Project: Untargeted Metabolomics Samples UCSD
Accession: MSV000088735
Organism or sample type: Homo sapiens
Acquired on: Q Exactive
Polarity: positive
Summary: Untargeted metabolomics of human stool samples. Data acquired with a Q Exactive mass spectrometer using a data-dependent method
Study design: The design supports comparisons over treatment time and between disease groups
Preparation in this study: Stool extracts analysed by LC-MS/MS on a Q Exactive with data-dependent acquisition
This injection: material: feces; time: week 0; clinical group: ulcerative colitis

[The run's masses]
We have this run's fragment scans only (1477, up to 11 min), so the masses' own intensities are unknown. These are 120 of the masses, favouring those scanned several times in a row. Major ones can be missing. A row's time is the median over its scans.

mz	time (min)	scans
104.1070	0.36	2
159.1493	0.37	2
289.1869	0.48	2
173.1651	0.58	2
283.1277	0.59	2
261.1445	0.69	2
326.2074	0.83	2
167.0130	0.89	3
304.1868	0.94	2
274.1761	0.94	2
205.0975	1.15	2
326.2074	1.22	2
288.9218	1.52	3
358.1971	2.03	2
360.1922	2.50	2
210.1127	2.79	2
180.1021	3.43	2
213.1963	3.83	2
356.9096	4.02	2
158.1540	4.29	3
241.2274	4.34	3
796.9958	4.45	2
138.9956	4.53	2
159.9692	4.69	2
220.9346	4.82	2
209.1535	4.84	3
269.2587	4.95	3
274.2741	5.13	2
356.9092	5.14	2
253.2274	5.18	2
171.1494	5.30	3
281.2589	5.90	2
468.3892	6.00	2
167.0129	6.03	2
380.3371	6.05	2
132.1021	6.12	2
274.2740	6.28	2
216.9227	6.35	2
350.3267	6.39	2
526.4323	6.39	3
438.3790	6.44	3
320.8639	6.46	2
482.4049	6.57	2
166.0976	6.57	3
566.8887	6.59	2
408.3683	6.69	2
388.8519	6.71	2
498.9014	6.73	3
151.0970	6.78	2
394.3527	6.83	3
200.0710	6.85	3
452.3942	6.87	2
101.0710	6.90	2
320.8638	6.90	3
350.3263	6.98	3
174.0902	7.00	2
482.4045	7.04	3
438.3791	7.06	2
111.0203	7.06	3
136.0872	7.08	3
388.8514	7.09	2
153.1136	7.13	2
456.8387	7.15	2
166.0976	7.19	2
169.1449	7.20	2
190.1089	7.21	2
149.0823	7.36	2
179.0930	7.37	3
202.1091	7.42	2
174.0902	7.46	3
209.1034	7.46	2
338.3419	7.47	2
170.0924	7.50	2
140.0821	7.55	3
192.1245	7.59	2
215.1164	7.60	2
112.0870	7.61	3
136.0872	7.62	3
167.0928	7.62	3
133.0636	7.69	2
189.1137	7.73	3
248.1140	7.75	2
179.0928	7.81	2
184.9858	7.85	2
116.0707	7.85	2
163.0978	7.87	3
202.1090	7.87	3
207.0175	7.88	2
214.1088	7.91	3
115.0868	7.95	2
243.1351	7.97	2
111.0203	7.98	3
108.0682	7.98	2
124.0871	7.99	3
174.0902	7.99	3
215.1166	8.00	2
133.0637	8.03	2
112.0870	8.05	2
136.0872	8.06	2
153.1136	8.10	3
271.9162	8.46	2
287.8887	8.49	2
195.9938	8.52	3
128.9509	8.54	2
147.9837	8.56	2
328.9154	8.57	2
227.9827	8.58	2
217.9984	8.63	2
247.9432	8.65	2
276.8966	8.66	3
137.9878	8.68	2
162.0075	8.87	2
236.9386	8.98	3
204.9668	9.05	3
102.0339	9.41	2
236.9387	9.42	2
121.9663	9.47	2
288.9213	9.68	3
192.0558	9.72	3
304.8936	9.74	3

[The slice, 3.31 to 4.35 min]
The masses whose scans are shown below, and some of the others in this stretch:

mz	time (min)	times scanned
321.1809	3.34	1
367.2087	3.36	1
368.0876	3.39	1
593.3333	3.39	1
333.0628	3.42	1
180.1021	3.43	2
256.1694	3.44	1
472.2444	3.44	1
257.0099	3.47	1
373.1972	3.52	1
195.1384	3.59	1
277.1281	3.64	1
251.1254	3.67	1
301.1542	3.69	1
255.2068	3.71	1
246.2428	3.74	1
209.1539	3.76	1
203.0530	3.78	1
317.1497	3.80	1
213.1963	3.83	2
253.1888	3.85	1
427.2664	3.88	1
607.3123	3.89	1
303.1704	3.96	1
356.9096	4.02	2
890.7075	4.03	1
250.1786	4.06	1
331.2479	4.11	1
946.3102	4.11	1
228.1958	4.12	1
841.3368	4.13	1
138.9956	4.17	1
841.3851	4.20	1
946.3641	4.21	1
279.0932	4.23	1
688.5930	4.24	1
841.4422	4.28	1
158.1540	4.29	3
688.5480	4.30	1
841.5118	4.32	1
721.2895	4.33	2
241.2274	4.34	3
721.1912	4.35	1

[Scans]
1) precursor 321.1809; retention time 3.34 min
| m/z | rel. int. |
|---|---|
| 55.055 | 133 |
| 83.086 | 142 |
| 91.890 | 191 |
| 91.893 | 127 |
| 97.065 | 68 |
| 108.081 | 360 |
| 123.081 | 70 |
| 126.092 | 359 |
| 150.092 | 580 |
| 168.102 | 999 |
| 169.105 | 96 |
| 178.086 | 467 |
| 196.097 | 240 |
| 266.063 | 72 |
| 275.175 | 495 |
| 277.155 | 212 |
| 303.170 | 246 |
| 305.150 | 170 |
Ion C17H25N2O4+, likely [M+H]+ of C17H24N2O4; structure open. (p = 0.89).
Peak formulas, by exact mass:
55.055 = C4H7+
83.086 = C6H11+
97.065 = C6H9O+
108.081 = C7H10N+
123.081 = C8H11O+
126.092 = C7H12NO+
150.092 = C9H12NO+
168.102 = C9H14NO2+
178.086 = C10H12NO2+
196.097 = C10H14NO3+
275.175 = C16H23N2O2+ (CH2O2 lost)
277.155 = C15H21N2O3+ (C2H4O lost)
303.170 = C17H23N2O3+ (H2O lost)
305.150 = C16H21N2O4+ (CH4 lost)

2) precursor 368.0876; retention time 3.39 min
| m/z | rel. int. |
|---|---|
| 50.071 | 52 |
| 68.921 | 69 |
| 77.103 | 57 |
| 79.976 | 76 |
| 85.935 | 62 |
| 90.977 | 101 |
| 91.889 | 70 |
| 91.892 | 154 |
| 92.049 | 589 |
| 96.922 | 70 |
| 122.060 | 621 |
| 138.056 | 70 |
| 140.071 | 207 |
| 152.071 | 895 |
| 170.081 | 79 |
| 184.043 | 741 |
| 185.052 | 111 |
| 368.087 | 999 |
Formula C16H15F2N3O3S, ion [M+H]+. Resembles Pantoprazole sulfide (COc1ccnc(CSc2nc3cc(OC(F)F)ccc3[nH]2)c1OC) but not peak for peak; possibly an isomer.
Peak formulas, by exact mass:
92.049 = C6H6N+
122.060 = C7H8NO+
152.071 = C8H10NO2+
185.052 = C8H7F2N2O+
368.087 = precursor

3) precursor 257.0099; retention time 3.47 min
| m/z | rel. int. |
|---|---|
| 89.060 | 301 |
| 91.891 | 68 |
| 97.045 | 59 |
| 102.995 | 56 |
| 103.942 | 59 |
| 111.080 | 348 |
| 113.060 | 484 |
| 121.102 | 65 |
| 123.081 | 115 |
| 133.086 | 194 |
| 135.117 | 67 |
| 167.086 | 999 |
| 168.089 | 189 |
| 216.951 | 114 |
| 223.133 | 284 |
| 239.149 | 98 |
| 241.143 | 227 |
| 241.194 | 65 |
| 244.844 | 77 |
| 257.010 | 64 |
No formula scored well. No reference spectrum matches.

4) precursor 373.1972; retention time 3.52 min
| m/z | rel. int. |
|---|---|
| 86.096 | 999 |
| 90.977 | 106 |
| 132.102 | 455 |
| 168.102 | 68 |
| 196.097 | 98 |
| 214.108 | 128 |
Ion C17H29N2O7+, likely [M+H]+ of C17H28N2O7; structure open. (p = 0.96). Class: Carboxylic acids and derivatives.
Peak formulas, by exact mass:
86.096 = C5H12N+
132.102 = C6H14NO2+
168.102 = C9H14NO2+
196.097 = C10H14NO3+
214.108 = C10H16NO4+
Chance of each structure for C17H28N2O7 [M+H]+:
10% CCC(C)C(NC(=O)C(NC(=O)C(=O)CCC(=O)O)C(C)CC)C(=O)O (in silico)
90% none of these

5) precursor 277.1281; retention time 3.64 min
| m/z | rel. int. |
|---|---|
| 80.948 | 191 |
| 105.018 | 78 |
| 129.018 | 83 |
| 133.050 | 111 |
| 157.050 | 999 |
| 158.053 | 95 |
Triethyl citrate, CCOC(=O)CC(O)(CC(=O)OCC)C(=O)OCC; C12H20O7, [M+H]+. No standard was run. (p = 0.92). Class: Carboxylic acids and derivatives.
Peak formulas, by exact mass:
105.018 = C3H5O4+
129.018 = C5H5O4+
133.050 = C5H9O4+
157.050 = C7H9O4+
Chance of each structure for C12H20O7 [M+H]+:
92% Triethyl citrate, CCOC(=O)CC(O)(CC(=O)OCC)C(=O)OCC
8% none of these

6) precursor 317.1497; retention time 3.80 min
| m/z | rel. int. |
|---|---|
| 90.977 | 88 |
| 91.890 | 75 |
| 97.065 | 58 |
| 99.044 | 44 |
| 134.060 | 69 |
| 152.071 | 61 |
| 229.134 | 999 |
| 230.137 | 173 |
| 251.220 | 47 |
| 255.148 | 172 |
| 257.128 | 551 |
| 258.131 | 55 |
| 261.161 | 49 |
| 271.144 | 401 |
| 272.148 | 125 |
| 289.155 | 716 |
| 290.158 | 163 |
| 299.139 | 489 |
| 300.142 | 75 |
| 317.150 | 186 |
Ion C17H21N2O4+, likely [M+H]+ of C17H20N2O4; structure open. (p = 0.83).
Peak formulas, by exact mass:
97.065 = C6H9O+
99.044 = C5H7O2+
134.060 = C8H8NO+
152.071 = C8H10NO2+
229.134 = C14H17N2O+ (C3H4O3 lost)
257.128 = C15H17N2O2+ (C2H4O2 lost)
261.161 = C15H21N2O2+ (C2O2 lost)
271.144 = C16H19N2O2+ (CH2O2 lost)
289.155 = C16H21N2O3+ (CO lost)
299.139 = C17H19N2O3+ (H2O lost)
317.150 = precursor
Chance of each structure for C17H20N2O4 [M+H]+:
11% CCC1=C(C)C(=O)NC1=Cc1[nH]c(C=O)c(CCC(=O)O)c1C (in silico)
5% CCC1=C(C)C(=Cc2[nH]c(C=O)c(CCC(=O)O)c2C)NC1=O (in silico)
84% none of these

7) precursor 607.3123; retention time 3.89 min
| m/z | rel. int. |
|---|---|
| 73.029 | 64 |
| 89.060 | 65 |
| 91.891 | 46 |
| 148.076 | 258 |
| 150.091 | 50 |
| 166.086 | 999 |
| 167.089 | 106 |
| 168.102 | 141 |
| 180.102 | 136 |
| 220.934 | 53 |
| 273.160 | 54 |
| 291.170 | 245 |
Ion C33H43N4O7+, likely [M+H]+ of C33H42N4O7; structure open. (p = 0.91). Class: Tetrapyrroles and derivatives.
Peak formulas, by exact mass:
73.029 = C3H5O2+
148.076 = C9H10NO+
150.091 = C9H12NO+
166.086 = C9H12NO2+
168.102 = C9H14NO2+
180.102 = C10H14NO2+
273.160 = C16H21N2O2+
291.170 = C16H23N2O3+

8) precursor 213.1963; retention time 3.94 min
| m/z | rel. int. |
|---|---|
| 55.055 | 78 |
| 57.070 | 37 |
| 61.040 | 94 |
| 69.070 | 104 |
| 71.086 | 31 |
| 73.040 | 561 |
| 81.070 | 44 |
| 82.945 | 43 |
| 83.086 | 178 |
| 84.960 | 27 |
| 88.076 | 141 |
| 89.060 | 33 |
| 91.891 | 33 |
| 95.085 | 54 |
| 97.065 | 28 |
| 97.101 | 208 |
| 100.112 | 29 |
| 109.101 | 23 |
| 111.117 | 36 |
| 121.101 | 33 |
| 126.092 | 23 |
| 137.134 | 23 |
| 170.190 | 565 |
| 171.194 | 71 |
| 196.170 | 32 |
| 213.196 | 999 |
Ion C12H25N2O+, likely [M+H]+ of C12H24N2O; structure open. (p = 0.94).
Peak formulas, by exact mass:
55.055 = C4H7+
57.070 = C4H9+
69.070 = C5H9+
71.086 = C5H11+
73.040 = C2H5N2O+
81.070 = C6H9+
83.086 = C6H11+
88.076 = C4H10NO+
95.085 = C7H11+
97.065 = C6H9O+
97.101 = C7H13+
100.112 = C6H14N+
109.101 = C8H13+
111.117 = C8H15+
121.101 = C9H13+
126.092 = C7H12NO+ (C5H13N lost)
137.134 = C10H17+ (C2H8N2O lost)
170.190 = C11H24N+ (HNCO lost)
196.170 = C12H22NO+ (NH3 lost)
213.196 = precursor
Chance of each structure for C12H24N2O [M+H]+:
20% C=CCCCCCCCCCNC(N)=O (in silico)
5% 5-nonyl-4,5-dihydro-1,3-oxazol-2-amine, CCCCCCCCCC1CN=C(N)O1
75% none of these

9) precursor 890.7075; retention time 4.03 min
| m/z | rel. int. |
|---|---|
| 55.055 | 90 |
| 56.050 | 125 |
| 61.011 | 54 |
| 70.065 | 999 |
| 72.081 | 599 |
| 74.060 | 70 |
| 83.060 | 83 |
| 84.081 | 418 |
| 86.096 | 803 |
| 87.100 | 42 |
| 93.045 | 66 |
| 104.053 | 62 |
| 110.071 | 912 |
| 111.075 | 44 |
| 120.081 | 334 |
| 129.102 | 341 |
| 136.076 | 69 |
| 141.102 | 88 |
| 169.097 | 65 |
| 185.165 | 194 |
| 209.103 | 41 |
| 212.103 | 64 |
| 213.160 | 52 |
Small ions: 169.097 C8H13N2O2+, 141.102 C7H13N2O+, 136.076 C8H10NO+, 129.102 C6H13N2O+, 120.081 C8H10N+, 110.071 C5H8N3+, 93.045 C5H5N2+, 86.096 C5H12N+, 84.081 C5H10N+, 83.060 C4H7N2+, 74.060 C3H8NO+, 72.081 C4H10N+, 70.065 C4H8N+, 56.050 C3H6N+, 55.055 C4H7+. Commonly read as 120.081 (phenylalanine immonium), 110.071 (histidine immonium), 86.096 (leucine or isoleucine immonium), though other structures fit. No formula scored well. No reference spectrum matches.

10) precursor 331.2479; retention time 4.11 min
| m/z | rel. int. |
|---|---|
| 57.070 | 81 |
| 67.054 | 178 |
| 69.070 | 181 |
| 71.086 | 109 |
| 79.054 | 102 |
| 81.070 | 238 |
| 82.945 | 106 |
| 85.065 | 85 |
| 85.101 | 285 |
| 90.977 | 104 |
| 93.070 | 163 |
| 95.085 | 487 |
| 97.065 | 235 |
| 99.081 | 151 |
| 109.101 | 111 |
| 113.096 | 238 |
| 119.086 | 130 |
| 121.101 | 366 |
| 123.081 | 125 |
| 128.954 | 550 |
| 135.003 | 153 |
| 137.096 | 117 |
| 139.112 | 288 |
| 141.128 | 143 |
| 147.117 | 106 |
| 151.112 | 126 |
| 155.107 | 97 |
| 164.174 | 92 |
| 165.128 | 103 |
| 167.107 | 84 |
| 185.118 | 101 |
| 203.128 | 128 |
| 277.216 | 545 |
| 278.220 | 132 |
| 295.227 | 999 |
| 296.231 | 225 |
Ion C18H35O5+, likely [M+H]+ of C18H34O5; structure open. (p = 0.95).
Peak formulas, by exact mass:
57.070 = C4H9+
67.054 = C5H7+
69.070 = C5H9+
71.086 = C5H11+
79.054 = C6H7+
81.070 = C6H9+
85.065 = C5H9O+
85.101 = C6H13+
93.070 = C7H9+
95.085 = C7H11+
97.065 = C6H9O+
99.081 = C6H11O+
109.101 = C8H13+
113.096 = C7H13O+
119.086 = C9H11+
121.101 = C9H13+
123.081 = C8H11O+
137.096 = C9H13O+
139.112 = C9H15O+
141.128 = C9H17O+
147.117 = C11H15+
151.112 = C10H15O+
155.107 = C9H15O2+
165.128 = C11H17O+
167.107 = C10H15O2+
185.118 = C10H17O3+
203.128 = C10H19O4+
277.216 = C18H29O2+ (3 H2O lost)
295.227 = C18H31O3+ (2 H2O lost)

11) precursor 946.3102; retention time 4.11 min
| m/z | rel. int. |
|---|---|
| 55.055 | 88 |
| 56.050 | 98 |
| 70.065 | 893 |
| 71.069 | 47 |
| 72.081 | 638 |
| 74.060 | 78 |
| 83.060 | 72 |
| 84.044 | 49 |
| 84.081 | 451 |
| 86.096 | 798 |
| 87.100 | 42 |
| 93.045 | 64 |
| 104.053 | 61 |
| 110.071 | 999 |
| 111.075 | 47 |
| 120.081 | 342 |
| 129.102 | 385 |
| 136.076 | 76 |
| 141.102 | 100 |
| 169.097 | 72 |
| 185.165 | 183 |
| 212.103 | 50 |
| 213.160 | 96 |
Small ions: 169.097 C8H13N2O2+, 141.102 C7H13N2O+, 136.076 C8H10NO+, 129.102 C6H13N2O+, 120.081 C8H10N+, 110.071 C5H8N3+, 93.045 C5H5N2+, 86.096 C5H12N+, 84.081 C5H10N+, 83.060 C4H7N2+, 74.060 C3H8NO+, 72.081 C4H10N+, 70.065 C4H8N+, 56.050 C3H6N+, 55.055 C4H7+. Commonly read as 120.081 (phenylalanine immonium), 110.071 (histidine immonium), 86.096 (leucine or isoleucine immonium), though other structures fit. No formula scored well. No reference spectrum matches.

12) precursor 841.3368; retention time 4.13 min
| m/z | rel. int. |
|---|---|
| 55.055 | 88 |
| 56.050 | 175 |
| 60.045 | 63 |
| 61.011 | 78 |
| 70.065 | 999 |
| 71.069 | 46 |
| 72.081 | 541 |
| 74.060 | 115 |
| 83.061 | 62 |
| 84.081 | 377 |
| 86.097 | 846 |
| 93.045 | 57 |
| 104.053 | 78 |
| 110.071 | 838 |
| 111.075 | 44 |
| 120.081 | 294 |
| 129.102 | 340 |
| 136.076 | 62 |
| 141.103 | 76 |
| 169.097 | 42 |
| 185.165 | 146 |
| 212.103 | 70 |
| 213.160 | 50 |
Small ions: 141.103 C7H13N2O+, 136.076 C8H10NO+, 129.102 C6H13N2O+, 120.081 C8H10N+, 110.071 C5H8N3+, 93.045 C5H5N2+, 86.097 C5H12N+, 84.081 C5H10N+, 83.061 C4H7N2+, 74.060 C3H8NO+, 72.081 C4H10N+, 70.065 C4H8N+, 60.045 C2H6NO+, 56.050 C3H6N+, 55.055 C4H7+. Commonly read as 120.081 (phenylalanine immonium), 110.071 (histidine immonium), 86.097 (leucine or isoleucine immonium), though other structures fit. No formula scored well. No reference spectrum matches.

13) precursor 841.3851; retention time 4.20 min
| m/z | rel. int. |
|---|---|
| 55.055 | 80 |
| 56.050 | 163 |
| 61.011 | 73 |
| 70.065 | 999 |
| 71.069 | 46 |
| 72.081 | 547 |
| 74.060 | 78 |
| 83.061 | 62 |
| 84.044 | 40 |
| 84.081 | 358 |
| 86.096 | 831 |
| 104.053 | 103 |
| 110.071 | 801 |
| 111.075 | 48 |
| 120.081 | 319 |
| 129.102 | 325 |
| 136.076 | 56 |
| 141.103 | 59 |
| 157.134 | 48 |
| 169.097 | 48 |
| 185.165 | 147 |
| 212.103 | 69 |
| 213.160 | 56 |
Small ions: 141.103 C7H13N2O+, 136.076 C8H10NO+, 129.102 C6H13N2O+, 120.081 C8H10N+, 110.071 C5H8N3+, 86.096 C5H12N+, 84.081 C5H10N+, 83.061 C4H7N2+, 74.060 C3H8NO+, 72.081 C4H10N+, 70.065 C4H8N+, 56.050 C3H6N+, 55.055 C4H7+. Commonly read as 120.081 (phenylalanine immonium), 110.071 (histidine immonium), 86.096 (leucine or isoleucine immonium), though other structures fit. No formula scored well. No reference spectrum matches.

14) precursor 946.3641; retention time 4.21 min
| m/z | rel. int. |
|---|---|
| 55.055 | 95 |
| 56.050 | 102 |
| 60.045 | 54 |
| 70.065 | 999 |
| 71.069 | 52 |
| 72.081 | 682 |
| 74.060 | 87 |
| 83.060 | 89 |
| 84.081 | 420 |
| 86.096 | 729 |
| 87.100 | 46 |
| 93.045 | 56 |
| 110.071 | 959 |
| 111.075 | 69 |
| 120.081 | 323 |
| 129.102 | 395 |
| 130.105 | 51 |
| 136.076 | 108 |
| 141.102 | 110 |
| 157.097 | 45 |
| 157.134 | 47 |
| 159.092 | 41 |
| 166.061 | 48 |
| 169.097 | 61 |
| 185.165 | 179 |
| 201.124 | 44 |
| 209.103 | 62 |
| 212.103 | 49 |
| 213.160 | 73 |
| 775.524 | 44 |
Small ions: 169.097 C8H13N2O2+, 141.102 C7H13N2O+, 129.102 C6H13N2O+, 120.081 C8H10N+, 110.071 C5H8N3+, 93.045 C5H5N2+, 86.096 C5H12N+, 84.081 C5H10N+, 83.060 C4H7N2+, 74.060 C3H8NO+, 72.081 C4H10N+, 70.065 C4H8N+, 60.045 C2H6NO+, 56.050 C3H6N+, 55.055 C4H7+. Commonly read as 120.081 (phenylalanine immonium), 110.071 (histidine immonium), 86.096 (leucine or isoleucine immonium), though other structures fit. No formula scored well. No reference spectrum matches.

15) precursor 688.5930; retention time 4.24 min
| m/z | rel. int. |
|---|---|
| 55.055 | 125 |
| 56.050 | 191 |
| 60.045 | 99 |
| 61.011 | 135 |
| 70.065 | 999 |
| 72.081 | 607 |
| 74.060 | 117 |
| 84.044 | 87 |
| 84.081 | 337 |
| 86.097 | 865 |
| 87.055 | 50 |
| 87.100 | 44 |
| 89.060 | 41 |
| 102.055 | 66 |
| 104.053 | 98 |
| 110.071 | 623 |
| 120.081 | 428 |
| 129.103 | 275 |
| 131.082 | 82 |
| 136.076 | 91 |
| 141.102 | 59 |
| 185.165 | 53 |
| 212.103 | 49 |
Small ions: 141.102 C7H13N2O+, 136.076 C8H10NO+, 131.082 C5H11N2O2+, 129.103 C6H13N2O+, 120.081 C8H10N+, 110.071 C5H8N3+, 102.055 C4H8NO2+, 86.097 C5H12N+, 84.081 C5H10N+, 84.044 C4H6NO+, 74.060 C3H8NO+, 72.081 C4H10N+, 70.065 C4H8N+, 60.045 C2H6NO+, 56.050 C3H6N+, 55.055 C4H7+. Commonly read as 120.081 (phenylalanine immonium), 110.071 (histidine immonium), 86.097 (leucine or isoleucine immonium), though other structures fit. No formula scored well. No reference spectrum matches.

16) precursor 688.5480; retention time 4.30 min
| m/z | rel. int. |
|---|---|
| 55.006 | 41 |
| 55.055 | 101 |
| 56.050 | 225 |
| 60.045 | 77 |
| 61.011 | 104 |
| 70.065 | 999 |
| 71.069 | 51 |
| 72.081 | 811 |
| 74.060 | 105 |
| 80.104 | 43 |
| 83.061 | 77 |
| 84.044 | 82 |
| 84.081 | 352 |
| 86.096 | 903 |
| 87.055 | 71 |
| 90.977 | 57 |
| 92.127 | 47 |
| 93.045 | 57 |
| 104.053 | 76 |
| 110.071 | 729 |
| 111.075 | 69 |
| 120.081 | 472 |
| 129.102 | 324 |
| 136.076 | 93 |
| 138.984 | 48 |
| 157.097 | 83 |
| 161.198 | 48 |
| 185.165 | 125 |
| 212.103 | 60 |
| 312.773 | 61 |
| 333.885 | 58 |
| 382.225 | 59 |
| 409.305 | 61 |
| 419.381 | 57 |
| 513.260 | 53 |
Small ions: 157.097 C7H13N2O2+, 136.076 C8H10NO+, 129.102 C6H13N2O+, 120.081 C8H10N+, 110.071 C5H8N3+, 93.045 C5H5N2+, 87.055 C3H7N2O+, 86.096 C5H12N+, 84.081 C5H10N+, 84.044 C4H6NO+, 83.061 C4H7N2+, 74.060 C3H8NO+, 72.081 C4H10N+, 70.065 C4H8N+, 60.045 C2H6NO+, 56.050 C3H6N+, 55.055 C4H7+. Commonly read as 120.081 (phenylalanine immonium), 110.071 (histidine immonium), 86.096 (leucine or isoleucine immonium), though other structures fit. Ranked ion formulas (unconfirmed): C37H74N3O8+ 0.16. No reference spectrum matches.

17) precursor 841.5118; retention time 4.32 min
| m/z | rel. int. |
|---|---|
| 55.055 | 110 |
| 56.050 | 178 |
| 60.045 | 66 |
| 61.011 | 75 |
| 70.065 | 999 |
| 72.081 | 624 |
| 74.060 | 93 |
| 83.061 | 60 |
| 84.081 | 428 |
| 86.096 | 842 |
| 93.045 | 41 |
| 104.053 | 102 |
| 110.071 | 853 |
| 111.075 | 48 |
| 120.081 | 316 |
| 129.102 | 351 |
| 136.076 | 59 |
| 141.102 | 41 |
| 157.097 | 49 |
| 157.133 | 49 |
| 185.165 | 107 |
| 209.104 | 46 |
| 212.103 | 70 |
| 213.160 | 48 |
Small ions: 136.076 C8H10NO+, 129.102 C6H13N2O+, 120.081 C8H10N+, 110.071 C5H8N3+, 86.096 C5H12N+, 84.081 C5H10N+, 83.061 C4H7N2+, 74.060 C3H8NO+, 72.081 C4H10N+, 70.065 C4H8N+, 60.045 C2H6NO+, 56.050 C3H6N+, 55.055 C4H7+. Commonly read as 120.081 (phenylalanine immonium), 110.071 (histidine immonium), 86.096 (leucine or isoleucine immonium), though other structures fit. No formula scored well. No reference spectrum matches.

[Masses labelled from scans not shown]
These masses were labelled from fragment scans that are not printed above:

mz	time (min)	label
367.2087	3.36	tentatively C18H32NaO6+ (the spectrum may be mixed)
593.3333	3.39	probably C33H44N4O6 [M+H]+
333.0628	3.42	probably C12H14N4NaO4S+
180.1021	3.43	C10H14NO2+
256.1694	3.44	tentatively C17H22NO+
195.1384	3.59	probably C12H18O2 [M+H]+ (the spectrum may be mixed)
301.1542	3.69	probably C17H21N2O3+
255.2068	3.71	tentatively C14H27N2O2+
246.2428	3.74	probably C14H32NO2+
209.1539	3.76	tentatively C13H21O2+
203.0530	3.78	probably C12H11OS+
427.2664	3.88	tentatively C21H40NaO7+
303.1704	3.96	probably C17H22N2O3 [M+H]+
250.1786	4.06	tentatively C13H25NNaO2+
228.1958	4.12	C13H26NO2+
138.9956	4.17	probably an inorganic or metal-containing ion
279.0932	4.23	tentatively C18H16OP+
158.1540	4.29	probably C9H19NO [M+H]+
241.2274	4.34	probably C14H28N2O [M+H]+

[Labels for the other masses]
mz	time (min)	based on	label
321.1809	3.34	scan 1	probably C17H24N2O4 [M+H]+
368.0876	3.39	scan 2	tentatively Pantoprazole sulfide or an isomer, C16H15F2N3O3S [M+H]+
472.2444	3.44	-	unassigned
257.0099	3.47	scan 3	unassigned
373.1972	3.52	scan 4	probably C17H28N2O7 [M+H]+
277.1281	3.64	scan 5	Triethyl citrate, C12H20O7 [M+H]+, usually a lab contaminant
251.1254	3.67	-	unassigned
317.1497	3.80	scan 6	probably C17H20N2O4 [M+H]+
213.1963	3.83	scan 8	probably C12H24N2O [M+H]+
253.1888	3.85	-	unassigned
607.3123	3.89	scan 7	probably C33H42N4O7 [M+H]+
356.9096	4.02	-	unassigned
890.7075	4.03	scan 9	unassigned
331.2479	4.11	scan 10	probably C18H34O5 [M+H]+
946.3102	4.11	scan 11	unassigned
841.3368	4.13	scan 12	unassigned
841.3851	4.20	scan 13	unassigned
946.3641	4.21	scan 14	unassigned
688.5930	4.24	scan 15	unassigned
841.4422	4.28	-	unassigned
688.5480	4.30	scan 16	unassigned
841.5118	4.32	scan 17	unassigned
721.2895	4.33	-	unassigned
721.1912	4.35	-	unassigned